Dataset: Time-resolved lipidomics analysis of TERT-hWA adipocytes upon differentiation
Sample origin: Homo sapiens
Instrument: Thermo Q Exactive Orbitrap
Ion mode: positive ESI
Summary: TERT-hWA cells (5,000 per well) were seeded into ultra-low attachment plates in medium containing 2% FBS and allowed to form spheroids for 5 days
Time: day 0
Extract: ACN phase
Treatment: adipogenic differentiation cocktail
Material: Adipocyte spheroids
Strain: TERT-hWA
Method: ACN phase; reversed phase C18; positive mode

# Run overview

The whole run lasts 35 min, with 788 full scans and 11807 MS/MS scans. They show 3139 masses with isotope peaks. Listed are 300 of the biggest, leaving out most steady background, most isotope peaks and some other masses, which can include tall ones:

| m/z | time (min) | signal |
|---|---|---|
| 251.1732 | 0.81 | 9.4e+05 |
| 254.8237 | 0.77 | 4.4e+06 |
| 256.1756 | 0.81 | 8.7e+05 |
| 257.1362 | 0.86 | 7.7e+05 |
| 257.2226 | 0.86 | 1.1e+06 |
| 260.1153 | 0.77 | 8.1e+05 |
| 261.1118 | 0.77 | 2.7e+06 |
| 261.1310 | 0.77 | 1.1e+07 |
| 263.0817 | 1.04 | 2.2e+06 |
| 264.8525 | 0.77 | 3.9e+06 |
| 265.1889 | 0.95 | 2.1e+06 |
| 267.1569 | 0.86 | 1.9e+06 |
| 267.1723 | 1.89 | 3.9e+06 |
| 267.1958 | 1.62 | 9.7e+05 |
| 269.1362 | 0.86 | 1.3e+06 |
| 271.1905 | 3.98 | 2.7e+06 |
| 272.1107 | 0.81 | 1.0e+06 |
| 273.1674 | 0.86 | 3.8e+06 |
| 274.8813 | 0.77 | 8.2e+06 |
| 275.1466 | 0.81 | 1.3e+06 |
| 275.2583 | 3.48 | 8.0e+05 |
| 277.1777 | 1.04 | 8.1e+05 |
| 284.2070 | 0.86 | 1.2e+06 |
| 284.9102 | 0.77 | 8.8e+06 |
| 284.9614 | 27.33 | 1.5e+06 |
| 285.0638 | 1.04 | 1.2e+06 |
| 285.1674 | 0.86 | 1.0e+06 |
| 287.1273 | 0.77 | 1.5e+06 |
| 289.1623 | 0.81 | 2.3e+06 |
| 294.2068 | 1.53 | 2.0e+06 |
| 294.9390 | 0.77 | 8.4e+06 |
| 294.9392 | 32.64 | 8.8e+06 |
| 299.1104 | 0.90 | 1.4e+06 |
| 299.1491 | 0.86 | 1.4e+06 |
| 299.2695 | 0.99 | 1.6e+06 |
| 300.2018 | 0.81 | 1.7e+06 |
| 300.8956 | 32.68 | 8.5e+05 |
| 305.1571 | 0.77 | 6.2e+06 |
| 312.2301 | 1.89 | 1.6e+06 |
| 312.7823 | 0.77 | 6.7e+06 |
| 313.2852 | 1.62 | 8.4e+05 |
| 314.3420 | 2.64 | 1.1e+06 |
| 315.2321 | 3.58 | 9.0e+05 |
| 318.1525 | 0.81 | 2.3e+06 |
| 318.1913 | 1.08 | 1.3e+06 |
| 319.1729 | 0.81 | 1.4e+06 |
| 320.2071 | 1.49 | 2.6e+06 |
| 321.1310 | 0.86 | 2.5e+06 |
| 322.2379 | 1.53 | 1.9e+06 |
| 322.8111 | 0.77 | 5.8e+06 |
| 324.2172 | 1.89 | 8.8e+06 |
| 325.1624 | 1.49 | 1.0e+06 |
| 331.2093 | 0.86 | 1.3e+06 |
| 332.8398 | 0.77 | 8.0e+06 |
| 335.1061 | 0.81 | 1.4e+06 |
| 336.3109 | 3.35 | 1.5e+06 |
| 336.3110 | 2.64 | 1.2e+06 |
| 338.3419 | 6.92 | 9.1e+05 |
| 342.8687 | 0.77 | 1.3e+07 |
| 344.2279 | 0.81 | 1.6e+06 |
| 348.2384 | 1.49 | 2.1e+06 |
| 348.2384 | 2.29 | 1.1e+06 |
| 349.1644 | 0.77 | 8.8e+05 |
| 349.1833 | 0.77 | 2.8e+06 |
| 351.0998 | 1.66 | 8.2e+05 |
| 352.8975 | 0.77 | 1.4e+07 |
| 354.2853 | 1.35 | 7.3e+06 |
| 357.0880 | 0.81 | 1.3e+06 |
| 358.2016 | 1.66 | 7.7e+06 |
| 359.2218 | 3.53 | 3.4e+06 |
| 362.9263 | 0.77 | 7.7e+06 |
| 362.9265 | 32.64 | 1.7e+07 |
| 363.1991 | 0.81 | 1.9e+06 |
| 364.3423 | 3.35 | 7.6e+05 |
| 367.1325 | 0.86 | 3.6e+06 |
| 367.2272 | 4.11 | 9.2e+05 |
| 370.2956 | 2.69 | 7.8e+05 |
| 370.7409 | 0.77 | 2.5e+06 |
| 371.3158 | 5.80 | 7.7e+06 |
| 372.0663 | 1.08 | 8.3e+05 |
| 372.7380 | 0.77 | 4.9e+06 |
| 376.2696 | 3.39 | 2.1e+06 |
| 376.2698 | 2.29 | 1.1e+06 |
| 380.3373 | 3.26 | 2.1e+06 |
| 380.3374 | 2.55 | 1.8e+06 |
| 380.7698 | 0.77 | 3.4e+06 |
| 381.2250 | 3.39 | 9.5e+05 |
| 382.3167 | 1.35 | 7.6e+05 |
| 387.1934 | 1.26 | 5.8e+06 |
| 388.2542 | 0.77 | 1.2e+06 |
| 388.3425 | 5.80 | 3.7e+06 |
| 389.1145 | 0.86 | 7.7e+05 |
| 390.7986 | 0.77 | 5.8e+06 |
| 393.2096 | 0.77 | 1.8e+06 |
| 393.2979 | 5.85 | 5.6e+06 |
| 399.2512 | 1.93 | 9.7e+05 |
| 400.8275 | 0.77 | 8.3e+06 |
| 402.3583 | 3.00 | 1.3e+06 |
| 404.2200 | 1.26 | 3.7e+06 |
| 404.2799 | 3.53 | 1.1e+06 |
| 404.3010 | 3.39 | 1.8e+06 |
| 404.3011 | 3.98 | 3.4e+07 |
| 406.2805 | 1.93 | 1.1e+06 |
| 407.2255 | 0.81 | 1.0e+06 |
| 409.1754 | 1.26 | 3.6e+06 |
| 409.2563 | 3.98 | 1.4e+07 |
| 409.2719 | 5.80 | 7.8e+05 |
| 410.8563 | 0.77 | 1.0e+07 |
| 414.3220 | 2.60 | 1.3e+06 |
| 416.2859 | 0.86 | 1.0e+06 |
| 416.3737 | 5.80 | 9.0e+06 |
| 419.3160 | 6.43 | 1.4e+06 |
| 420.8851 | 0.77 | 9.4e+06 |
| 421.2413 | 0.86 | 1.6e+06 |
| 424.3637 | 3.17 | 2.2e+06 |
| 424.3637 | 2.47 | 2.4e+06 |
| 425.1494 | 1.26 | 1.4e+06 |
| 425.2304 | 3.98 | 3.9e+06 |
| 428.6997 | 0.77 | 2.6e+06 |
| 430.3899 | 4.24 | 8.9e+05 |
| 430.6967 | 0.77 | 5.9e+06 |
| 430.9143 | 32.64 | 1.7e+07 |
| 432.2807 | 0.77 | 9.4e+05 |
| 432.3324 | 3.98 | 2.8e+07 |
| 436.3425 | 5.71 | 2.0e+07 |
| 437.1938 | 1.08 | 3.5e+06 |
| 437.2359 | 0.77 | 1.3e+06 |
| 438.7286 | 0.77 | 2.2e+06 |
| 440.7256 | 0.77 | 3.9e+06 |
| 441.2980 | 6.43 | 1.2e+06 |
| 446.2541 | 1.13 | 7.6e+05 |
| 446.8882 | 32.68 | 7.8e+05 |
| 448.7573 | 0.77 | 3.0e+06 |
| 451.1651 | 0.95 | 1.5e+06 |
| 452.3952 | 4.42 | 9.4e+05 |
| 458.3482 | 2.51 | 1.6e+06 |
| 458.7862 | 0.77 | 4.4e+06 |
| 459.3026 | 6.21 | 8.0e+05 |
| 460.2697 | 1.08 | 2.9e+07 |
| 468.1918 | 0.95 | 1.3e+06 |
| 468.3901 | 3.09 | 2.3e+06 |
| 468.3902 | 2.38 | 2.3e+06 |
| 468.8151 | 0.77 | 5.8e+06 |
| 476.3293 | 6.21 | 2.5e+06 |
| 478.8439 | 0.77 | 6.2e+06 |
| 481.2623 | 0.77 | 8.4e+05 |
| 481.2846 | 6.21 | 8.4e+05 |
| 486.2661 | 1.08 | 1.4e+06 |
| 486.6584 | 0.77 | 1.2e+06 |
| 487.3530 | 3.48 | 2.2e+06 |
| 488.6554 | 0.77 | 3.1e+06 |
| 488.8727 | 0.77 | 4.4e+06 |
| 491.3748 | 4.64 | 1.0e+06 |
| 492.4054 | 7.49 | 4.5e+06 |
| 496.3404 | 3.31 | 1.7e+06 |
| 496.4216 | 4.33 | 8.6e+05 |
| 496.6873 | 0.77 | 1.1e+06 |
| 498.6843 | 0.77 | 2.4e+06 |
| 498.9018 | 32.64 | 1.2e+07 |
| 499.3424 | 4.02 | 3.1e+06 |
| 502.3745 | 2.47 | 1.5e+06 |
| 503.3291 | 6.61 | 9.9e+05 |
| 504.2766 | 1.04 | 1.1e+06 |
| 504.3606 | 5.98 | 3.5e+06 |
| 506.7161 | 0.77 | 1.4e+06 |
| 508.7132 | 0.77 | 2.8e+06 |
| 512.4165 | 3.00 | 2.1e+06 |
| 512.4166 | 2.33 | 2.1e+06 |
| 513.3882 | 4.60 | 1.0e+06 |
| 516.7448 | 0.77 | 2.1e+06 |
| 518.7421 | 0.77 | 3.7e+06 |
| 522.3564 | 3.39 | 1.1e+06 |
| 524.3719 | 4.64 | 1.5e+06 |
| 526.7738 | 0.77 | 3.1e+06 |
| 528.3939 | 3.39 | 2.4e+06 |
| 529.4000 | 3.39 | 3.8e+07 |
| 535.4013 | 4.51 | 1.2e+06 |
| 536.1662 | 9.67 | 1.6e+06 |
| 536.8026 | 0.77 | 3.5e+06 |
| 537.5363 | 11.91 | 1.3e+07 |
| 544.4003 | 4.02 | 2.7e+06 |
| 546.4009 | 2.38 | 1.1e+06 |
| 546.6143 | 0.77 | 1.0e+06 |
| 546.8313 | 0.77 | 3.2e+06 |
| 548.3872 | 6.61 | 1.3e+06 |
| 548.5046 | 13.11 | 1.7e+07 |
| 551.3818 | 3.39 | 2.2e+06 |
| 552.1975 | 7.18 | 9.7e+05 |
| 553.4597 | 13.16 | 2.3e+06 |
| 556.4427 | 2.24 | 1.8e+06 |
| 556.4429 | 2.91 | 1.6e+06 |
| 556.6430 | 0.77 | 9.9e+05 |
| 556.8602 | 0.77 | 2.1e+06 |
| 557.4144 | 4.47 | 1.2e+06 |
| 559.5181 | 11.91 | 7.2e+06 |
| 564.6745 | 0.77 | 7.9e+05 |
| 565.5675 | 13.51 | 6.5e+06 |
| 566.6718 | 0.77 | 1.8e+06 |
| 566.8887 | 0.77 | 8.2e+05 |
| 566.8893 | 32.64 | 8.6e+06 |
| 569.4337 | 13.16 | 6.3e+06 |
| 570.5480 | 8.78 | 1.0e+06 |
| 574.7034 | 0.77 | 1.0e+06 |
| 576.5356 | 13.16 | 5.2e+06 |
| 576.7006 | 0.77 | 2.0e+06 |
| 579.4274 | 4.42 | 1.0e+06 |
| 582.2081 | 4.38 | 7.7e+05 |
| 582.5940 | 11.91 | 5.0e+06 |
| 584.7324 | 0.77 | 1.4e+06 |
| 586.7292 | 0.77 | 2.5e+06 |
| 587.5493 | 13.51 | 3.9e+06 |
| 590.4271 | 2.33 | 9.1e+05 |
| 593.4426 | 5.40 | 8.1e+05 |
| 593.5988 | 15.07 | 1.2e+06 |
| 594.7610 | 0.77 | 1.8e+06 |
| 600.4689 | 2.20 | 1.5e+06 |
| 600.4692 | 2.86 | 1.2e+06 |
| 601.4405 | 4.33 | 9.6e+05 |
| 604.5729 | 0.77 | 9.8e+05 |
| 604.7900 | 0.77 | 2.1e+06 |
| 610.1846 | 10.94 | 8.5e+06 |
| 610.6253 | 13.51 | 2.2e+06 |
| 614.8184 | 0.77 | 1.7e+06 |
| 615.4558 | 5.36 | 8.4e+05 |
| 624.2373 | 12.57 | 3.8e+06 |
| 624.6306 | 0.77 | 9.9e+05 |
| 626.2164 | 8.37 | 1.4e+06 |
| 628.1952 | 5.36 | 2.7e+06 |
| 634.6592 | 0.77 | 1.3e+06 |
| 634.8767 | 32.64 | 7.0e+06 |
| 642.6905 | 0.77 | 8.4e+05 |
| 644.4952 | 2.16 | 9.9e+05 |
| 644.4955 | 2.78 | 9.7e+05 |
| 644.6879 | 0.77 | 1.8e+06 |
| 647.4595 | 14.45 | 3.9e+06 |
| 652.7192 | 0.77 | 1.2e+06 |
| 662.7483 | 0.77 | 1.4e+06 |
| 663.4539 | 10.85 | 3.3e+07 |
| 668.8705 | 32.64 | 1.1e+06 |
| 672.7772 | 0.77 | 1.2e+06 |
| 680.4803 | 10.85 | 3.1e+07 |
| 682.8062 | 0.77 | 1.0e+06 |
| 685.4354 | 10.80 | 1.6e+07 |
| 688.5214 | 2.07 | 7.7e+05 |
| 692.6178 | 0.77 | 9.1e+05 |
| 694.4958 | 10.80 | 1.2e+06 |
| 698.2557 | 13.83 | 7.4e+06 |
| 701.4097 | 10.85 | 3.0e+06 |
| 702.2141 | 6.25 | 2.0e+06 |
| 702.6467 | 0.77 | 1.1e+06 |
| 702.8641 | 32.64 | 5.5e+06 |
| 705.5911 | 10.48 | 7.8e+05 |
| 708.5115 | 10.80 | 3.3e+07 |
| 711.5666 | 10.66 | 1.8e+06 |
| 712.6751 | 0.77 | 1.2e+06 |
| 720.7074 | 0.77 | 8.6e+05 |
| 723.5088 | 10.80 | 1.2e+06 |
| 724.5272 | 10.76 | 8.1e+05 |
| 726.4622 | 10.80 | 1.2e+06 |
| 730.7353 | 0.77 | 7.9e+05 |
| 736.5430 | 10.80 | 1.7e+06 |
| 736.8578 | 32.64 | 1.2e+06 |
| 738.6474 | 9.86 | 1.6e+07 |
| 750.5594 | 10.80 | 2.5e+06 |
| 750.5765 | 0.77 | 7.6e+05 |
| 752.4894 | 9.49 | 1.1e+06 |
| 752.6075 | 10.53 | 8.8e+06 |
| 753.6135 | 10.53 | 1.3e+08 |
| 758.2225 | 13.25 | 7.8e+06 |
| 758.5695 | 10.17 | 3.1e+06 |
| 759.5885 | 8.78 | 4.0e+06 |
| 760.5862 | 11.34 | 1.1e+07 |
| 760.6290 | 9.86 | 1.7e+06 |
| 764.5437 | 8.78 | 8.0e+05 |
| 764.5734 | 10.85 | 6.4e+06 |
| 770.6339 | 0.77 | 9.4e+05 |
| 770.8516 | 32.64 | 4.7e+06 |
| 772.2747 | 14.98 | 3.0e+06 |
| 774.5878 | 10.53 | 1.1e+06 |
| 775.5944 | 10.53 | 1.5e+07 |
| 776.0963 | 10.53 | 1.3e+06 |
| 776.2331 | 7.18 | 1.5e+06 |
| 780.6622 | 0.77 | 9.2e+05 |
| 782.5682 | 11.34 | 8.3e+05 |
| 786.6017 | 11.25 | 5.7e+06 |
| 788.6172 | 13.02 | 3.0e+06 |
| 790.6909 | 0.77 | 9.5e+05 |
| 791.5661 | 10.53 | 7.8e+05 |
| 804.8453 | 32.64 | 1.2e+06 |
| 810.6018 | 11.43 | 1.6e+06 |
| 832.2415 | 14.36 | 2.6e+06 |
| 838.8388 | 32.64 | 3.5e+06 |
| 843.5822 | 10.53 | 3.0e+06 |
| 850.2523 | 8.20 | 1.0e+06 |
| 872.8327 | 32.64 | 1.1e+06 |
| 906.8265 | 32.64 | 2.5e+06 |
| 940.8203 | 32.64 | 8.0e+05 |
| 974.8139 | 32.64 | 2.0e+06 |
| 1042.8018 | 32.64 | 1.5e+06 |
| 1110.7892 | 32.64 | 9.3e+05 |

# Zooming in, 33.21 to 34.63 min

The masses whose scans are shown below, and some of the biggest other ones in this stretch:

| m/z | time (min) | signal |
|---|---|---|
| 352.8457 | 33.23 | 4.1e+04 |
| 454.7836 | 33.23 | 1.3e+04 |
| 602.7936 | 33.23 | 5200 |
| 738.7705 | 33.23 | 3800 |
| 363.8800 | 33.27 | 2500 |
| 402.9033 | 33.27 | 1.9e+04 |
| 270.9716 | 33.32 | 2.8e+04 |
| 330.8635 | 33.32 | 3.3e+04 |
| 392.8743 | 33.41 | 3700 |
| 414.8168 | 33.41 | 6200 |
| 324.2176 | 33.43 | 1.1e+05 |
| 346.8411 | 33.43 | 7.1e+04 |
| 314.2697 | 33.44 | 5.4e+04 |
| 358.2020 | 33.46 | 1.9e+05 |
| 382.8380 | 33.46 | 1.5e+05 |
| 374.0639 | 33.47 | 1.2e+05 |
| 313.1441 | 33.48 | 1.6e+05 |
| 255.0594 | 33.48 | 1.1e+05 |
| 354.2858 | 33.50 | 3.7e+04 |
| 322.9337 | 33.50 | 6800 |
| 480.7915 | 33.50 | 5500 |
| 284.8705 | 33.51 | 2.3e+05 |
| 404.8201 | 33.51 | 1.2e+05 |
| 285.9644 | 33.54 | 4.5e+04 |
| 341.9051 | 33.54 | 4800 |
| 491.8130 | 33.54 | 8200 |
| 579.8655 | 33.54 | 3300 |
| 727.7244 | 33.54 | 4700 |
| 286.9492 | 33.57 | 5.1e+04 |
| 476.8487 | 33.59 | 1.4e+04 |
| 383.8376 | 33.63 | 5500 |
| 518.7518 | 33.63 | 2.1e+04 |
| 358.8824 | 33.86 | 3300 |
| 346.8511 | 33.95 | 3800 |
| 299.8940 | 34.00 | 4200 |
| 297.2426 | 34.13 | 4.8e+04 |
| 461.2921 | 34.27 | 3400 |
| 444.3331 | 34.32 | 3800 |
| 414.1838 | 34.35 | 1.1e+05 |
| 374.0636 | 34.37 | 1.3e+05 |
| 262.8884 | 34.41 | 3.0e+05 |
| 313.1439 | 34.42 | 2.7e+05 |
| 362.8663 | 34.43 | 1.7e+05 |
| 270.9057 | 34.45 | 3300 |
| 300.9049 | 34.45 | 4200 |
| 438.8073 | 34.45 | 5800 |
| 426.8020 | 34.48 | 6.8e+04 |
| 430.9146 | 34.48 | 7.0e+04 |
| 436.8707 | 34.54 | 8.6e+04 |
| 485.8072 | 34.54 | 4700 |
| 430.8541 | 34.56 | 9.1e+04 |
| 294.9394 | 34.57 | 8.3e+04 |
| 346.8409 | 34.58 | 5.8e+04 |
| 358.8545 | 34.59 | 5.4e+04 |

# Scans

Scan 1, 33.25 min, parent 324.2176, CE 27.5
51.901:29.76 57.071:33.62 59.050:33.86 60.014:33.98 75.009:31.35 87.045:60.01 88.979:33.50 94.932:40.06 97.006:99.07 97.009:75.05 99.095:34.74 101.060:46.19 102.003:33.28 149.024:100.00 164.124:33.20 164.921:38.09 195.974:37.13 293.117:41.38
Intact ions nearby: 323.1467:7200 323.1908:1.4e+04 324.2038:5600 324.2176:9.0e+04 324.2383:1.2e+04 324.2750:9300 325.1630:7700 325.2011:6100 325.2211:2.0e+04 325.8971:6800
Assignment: Composition C18H30NO4+; not identified further. This scan alone may not settle the call. Much of the strong signal is not assigned to this ion.

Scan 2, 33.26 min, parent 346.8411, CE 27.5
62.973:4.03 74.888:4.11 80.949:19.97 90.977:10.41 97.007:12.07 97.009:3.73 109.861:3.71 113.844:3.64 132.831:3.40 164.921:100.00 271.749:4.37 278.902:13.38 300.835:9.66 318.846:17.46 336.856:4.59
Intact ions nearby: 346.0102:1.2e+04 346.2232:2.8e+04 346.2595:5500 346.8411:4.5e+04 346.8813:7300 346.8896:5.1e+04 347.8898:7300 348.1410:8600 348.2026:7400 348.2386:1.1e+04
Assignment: Reads as inorganic or metal-containing ion. Confidence 0.80. The spectrum may be mixed.

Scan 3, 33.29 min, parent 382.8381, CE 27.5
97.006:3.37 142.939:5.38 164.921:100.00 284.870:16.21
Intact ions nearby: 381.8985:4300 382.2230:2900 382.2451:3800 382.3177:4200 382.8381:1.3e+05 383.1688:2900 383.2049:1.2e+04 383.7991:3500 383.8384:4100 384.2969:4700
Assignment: Reads as inorganic or metal-containing ion. Confidence 0.80.

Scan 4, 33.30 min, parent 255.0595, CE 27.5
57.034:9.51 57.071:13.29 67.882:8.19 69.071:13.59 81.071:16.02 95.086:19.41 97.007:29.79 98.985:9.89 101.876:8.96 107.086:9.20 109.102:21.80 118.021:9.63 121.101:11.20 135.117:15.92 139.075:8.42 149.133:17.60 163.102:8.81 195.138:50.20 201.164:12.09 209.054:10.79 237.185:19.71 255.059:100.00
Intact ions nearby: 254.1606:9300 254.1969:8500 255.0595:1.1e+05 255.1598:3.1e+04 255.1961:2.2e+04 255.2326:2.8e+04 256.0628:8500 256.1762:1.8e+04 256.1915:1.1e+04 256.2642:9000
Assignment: Precursor loses CH2O2 to 209.054.

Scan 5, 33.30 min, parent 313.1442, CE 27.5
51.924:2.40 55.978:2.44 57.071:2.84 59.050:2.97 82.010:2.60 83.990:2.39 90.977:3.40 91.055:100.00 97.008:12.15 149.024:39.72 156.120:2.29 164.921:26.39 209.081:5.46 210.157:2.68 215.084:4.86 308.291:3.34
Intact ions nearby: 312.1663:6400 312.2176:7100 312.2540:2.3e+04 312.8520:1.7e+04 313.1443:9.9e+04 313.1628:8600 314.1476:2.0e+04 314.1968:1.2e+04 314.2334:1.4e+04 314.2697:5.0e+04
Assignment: [M+H]+ of C19H20O4; probably Benzyl butyl phthalate, CCCCOC(=O)c1ccccc1C(=O)OCc1ccccc1 or a near isomer. Confidence 0.77. Class: Benzene and substituted derivatives. This scan alone may not settle the call.

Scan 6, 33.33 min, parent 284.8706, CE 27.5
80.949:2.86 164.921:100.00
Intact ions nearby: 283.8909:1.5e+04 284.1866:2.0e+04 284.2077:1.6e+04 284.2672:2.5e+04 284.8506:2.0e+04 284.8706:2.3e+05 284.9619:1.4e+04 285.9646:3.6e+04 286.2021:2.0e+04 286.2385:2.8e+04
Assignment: Reads as inorganic or metal-containing ion. Confidence 0.80.

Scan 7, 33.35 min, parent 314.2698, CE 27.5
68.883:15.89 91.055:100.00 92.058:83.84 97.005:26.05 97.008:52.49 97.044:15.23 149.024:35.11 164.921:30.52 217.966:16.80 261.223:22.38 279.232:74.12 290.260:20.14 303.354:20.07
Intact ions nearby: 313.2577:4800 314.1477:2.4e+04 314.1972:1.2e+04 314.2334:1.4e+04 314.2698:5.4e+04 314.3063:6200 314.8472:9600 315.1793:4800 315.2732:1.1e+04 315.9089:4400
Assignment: Peaks explained: 279.232 C18H31O2+, 261.223 C18H29O+, 91.055 C7H7+. A weak lead: FA 18:2;O, C18H32O3, [M+NH4]+. Much of the strong signal is not assigned to this ion. The spectrum may be mixed.

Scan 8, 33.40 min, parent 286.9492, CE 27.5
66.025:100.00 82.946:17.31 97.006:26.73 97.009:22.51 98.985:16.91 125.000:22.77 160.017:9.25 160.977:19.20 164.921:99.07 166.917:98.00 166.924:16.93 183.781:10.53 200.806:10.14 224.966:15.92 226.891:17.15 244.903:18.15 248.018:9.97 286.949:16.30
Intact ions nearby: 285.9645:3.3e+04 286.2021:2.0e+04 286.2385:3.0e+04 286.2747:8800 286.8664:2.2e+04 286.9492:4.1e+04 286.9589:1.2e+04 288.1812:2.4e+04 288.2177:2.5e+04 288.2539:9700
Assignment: Reads as inorganic or metal-containing ion. Confidence 0.80. The spectrum may be mixed.

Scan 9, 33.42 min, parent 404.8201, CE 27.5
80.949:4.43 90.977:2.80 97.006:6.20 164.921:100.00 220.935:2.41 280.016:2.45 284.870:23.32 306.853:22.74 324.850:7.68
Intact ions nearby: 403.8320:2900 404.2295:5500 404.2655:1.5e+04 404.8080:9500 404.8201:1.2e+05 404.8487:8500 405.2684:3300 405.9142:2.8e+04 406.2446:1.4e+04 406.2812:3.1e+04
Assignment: Reads as inorganic or metal-containing ion. Confidence 0.80.

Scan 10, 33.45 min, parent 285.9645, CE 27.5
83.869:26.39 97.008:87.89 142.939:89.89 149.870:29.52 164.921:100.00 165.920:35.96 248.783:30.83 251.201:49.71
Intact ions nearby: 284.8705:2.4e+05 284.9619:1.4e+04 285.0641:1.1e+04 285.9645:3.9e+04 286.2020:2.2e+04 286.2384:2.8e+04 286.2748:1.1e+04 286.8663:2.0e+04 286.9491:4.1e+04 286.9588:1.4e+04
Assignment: Reads as inorganic or metal-containing ion. This scan alone may not settle the call. Confidence 0.78. The spectrum may be mixed.

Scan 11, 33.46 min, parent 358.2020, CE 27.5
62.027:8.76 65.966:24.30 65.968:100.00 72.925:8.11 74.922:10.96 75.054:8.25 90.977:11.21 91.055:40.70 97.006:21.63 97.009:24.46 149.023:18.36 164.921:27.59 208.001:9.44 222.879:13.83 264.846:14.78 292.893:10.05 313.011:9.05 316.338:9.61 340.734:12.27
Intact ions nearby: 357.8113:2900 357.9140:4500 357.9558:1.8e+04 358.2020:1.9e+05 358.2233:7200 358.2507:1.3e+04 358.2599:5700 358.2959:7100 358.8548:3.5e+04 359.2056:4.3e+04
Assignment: Ion formula probably C21H28NO4+. This scan alone may not settle the call. Much of the strong signal is not assigned to this ion.

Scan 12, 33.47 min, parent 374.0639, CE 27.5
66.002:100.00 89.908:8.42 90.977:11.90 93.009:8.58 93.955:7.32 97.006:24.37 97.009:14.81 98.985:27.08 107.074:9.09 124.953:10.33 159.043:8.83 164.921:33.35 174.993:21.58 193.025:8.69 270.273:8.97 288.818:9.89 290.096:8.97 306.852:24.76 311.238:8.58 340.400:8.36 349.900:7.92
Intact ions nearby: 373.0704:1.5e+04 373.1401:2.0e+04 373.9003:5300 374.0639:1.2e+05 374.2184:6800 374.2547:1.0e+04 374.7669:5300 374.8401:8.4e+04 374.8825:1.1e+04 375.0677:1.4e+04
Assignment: Reads as inorganic or metal-containing ion. This scan alone may not settle the call. Confidence 0.78.

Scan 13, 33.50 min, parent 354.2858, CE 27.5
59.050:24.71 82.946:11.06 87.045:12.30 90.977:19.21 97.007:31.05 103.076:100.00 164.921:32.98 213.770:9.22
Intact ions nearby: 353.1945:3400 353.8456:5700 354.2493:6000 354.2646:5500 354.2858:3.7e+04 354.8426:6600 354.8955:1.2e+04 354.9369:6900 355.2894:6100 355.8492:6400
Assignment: Tentatively CCCCOCCOCCOCOCCOCCOCCCC (C17H36O6, [M+NH4]+). This scan alone may not settle the call. Confidence 0.56.
Ranked candidates for C17H36O6 [M+NH4]+:
- CCCCOCCOCCOCOCCOCCOCCCC 0.56
- other 0.44

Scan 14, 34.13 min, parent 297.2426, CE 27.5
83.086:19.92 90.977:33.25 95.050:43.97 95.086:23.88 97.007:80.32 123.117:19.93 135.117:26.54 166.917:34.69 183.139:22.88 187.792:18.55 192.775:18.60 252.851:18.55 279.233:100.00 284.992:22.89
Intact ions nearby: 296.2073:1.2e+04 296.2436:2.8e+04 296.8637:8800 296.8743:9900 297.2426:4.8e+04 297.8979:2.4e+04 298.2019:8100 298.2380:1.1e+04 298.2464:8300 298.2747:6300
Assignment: Composition C18H33O3+; not identified further. Confidence 0.97.

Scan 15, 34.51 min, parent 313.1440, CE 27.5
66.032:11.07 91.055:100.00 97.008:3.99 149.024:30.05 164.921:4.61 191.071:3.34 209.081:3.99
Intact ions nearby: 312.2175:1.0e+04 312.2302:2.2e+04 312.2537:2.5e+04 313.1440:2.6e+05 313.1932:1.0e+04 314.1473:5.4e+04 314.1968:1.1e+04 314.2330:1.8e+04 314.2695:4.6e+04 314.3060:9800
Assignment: Fragment formulas: 149.024 C8H5O3+, 91.055 C7H7+. [M+H]+ of C19H20O4; probably Benzyl butyl phthalate, CCCCOC(=O)c1ccccc1C(=O)OCc1ccccc1 or a near isomer. Confidence 0.82. Class: Benzene and substituted derivatives.

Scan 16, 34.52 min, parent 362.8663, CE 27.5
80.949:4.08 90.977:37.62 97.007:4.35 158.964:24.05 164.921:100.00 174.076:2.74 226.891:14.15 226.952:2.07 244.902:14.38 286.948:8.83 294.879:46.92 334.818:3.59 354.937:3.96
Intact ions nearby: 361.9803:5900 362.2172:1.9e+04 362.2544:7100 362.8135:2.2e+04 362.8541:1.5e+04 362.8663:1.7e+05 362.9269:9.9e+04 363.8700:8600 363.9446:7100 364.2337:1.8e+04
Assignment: Reads as inorganic or metal-containing ion. Confidence 0.80.

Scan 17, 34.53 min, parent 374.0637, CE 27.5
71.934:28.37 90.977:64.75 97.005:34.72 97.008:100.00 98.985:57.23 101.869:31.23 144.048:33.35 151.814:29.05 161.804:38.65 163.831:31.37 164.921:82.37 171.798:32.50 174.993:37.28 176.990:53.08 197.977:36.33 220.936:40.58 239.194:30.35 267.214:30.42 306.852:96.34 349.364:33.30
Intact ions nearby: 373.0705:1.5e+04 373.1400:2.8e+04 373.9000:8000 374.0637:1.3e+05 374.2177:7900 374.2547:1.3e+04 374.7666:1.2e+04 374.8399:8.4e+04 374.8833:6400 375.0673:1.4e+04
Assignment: Reads as inorganic or metal-containing ion. This scan alone may not settle the call. Confidence 0.78.

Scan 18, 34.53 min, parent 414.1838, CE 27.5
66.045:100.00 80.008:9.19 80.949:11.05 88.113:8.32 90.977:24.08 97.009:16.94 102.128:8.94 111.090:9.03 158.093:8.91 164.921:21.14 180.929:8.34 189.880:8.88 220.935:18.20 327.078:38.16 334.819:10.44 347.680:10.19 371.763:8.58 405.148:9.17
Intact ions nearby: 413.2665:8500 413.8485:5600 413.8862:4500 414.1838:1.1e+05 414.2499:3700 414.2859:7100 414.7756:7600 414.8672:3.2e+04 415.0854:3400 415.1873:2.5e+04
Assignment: Small ions: 158.093 C6H12N3O2+, 102.128 C6H16N+, 88.113 C5H14N+.

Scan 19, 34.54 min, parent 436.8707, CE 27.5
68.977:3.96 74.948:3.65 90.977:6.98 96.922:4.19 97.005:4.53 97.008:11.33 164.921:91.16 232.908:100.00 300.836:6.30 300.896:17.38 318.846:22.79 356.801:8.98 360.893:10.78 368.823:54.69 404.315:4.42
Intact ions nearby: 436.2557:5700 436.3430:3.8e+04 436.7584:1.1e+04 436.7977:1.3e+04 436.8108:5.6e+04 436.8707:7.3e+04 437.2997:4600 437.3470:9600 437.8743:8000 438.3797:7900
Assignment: Reads as inorganic or metal-containing ion. Confidence 0.80. The spectrum may be mixed.

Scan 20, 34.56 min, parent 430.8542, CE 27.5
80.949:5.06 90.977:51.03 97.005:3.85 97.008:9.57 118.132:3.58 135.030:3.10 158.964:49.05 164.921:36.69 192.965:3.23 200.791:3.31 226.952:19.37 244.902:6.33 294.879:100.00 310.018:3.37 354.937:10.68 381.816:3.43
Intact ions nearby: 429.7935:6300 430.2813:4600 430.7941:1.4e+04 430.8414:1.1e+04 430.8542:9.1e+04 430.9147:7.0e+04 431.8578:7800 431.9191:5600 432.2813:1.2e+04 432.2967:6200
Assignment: Reads as inorganic or metal-containing ion. Confidence 0.80. The spectrum may be mixed.

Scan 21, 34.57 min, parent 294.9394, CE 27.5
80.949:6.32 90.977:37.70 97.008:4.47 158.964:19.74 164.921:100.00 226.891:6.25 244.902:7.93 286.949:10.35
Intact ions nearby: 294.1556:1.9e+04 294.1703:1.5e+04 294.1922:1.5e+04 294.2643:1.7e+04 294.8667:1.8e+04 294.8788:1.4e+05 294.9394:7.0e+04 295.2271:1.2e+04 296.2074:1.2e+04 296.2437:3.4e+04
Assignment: Reads as salt cluster ion. This scan alone may not settle the call. Confidence 0.78. The spectrum may be mixed.

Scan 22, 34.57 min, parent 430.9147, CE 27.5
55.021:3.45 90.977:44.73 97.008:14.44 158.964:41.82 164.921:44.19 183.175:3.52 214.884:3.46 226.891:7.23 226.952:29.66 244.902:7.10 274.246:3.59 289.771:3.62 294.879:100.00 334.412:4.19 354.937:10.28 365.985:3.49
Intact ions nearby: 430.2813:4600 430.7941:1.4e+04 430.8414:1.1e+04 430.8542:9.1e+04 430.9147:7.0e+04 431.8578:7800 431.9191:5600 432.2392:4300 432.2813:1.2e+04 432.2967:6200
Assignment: Reads as salt cluster ion. Confidence 0.80. The spectrum may be mixed.

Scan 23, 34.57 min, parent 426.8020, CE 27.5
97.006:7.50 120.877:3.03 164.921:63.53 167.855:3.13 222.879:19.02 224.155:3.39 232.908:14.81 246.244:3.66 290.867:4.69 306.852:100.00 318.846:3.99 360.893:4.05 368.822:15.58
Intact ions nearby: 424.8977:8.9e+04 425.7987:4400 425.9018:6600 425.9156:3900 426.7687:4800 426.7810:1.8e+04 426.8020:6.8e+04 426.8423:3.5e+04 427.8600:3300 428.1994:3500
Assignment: Reads as inorganic or metal-containing ion. Confidence 0.80.

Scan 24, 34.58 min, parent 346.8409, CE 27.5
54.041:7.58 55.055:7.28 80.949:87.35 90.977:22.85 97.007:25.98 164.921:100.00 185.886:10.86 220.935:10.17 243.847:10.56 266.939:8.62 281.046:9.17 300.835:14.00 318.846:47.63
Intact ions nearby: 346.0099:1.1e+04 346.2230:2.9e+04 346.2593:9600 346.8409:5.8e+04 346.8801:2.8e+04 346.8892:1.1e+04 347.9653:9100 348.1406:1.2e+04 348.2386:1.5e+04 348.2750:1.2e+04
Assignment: Reads as inorganic or metal-containing ion. Confidence 0.80.

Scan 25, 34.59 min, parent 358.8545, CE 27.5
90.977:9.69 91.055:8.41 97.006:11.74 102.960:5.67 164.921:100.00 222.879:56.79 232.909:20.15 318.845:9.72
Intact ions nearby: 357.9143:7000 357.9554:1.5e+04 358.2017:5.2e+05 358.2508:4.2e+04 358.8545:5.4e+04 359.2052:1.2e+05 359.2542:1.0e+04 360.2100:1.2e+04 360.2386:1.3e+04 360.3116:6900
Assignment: Reads as inorganic or metal-containing ion. Confidence 0.80. The spectrum may be mixed.

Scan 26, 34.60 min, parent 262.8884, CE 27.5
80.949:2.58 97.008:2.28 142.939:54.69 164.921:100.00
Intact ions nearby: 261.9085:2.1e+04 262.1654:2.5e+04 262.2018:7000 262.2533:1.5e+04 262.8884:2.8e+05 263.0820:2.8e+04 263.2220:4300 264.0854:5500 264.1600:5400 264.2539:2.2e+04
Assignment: Reads as inorganic or metal-containing ion. Confidence 0.80.

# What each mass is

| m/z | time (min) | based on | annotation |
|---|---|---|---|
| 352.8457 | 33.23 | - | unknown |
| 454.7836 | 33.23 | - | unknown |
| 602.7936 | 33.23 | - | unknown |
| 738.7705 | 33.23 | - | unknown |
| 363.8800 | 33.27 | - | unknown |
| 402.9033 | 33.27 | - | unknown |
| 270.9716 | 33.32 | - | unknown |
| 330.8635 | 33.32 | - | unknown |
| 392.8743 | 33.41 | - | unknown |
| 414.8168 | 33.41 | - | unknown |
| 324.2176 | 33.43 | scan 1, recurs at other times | probably C18H30NO4+ (the spectrum may be mixed) (perhaps background, or a peak's tail) |
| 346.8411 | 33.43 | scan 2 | probably an inorganic or metal-containing ion |
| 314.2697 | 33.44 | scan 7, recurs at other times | tentatively FA 18:2;O, C18H32O3 [M+NH4]+ (the spectrum may be mixed) (perhaps background, or a peak's tail) |
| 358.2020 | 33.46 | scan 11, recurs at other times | tentatively C21H28NO4+ (the spectrum may be mixed) (perhaps background, or a peak's tail) |
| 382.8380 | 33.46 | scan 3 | probably an inorganic or metal-containing ion |
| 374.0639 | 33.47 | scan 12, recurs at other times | probably an inorganic or metal-containing ion (perhaps background, or a peak's tail) |
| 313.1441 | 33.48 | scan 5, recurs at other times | likely Benzyl butyl phthalate or an isomer, C19H20O4 [M+H]+, usually a lab contaminant (perhaps background, or a peak's tail) |
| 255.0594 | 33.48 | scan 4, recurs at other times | unknown (perhaps background, or a peak's tail) |
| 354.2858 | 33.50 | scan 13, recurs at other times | tentatively CCCCOCCOCCOCOCCOCCOCCCC, C17H36O6 [M+NH4]+, usually a lab contaminant (perhaps background, or a peak's tail) |
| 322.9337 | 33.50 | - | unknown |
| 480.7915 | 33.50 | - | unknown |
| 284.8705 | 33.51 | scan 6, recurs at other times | probably an inorganic or metal-containing ion (perhaps background, or a peak's tail) |
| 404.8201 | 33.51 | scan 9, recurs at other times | probably an inorganic or metal-containing ion (perhaps background, or a peak's tail) |
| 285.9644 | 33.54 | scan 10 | probably an inorganic or metal-containing ion |
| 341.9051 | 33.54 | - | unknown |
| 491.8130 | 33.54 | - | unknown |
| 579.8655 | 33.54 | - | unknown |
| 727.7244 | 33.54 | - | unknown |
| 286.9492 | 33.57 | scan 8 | probably an inorganic or metal-containing ion |
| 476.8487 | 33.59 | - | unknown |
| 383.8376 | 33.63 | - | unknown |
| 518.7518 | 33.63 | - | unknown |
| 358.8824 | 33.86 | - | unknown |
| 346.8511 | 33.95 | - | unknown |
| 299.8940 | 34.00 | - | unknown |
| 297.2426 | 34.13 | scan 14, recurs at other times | C18H33O3+ (perhaps background, or a peak's tail) |
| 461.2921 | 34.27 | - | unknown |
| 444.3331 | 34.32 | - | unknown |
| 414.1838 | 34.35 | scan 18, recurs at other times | unknown (perhaps background, or a peak's tail) |
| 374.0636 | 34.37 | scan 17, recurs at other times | probably an inorganic or metal-containing ion (perhaps background, or a peak's tail) |
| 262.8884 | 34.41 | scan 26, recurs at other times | probably an inorganic or metal-containing ion (perhaps background, or a peak's tail) |
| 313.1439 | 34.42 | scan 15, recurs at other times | likely Benzyl butyl phthalate or an isomer, C19H20O4 [M+H]+, usually a lab contaminant (perhaps background, or a peak's tail) |
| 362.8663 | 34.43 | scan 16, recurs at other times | probably an inorganic or metal-containing ion (perhaps background, or a peak's tail) |
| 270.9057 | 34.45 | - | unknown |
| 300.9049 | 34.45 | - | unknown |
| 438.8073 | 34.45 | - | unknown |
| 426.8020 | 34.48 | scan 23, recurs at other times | probably an inorganic or metal-containing ion (perhaps background, or a peak's tail) |
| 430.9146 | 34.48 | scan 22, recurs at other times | probably a salt cluster ion (perhaps background, or a peak's tail) |
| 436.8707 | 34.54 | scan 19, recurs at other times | probably an inorganic or metal-containing ion (perhaps background, or a peak's tail) |
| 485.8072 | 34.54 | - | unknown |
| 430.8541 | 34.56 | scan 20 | probably an inorganic or metal-containing ion |
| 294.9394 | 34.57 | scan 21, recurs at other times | probably a salt cluster ion (perhaps background, or a peak's tail) |
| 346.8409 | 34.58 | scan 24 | probably an inorganic or metal-containing ion |
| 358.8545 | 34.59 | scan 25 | probably an inorganic or metal-containing ion |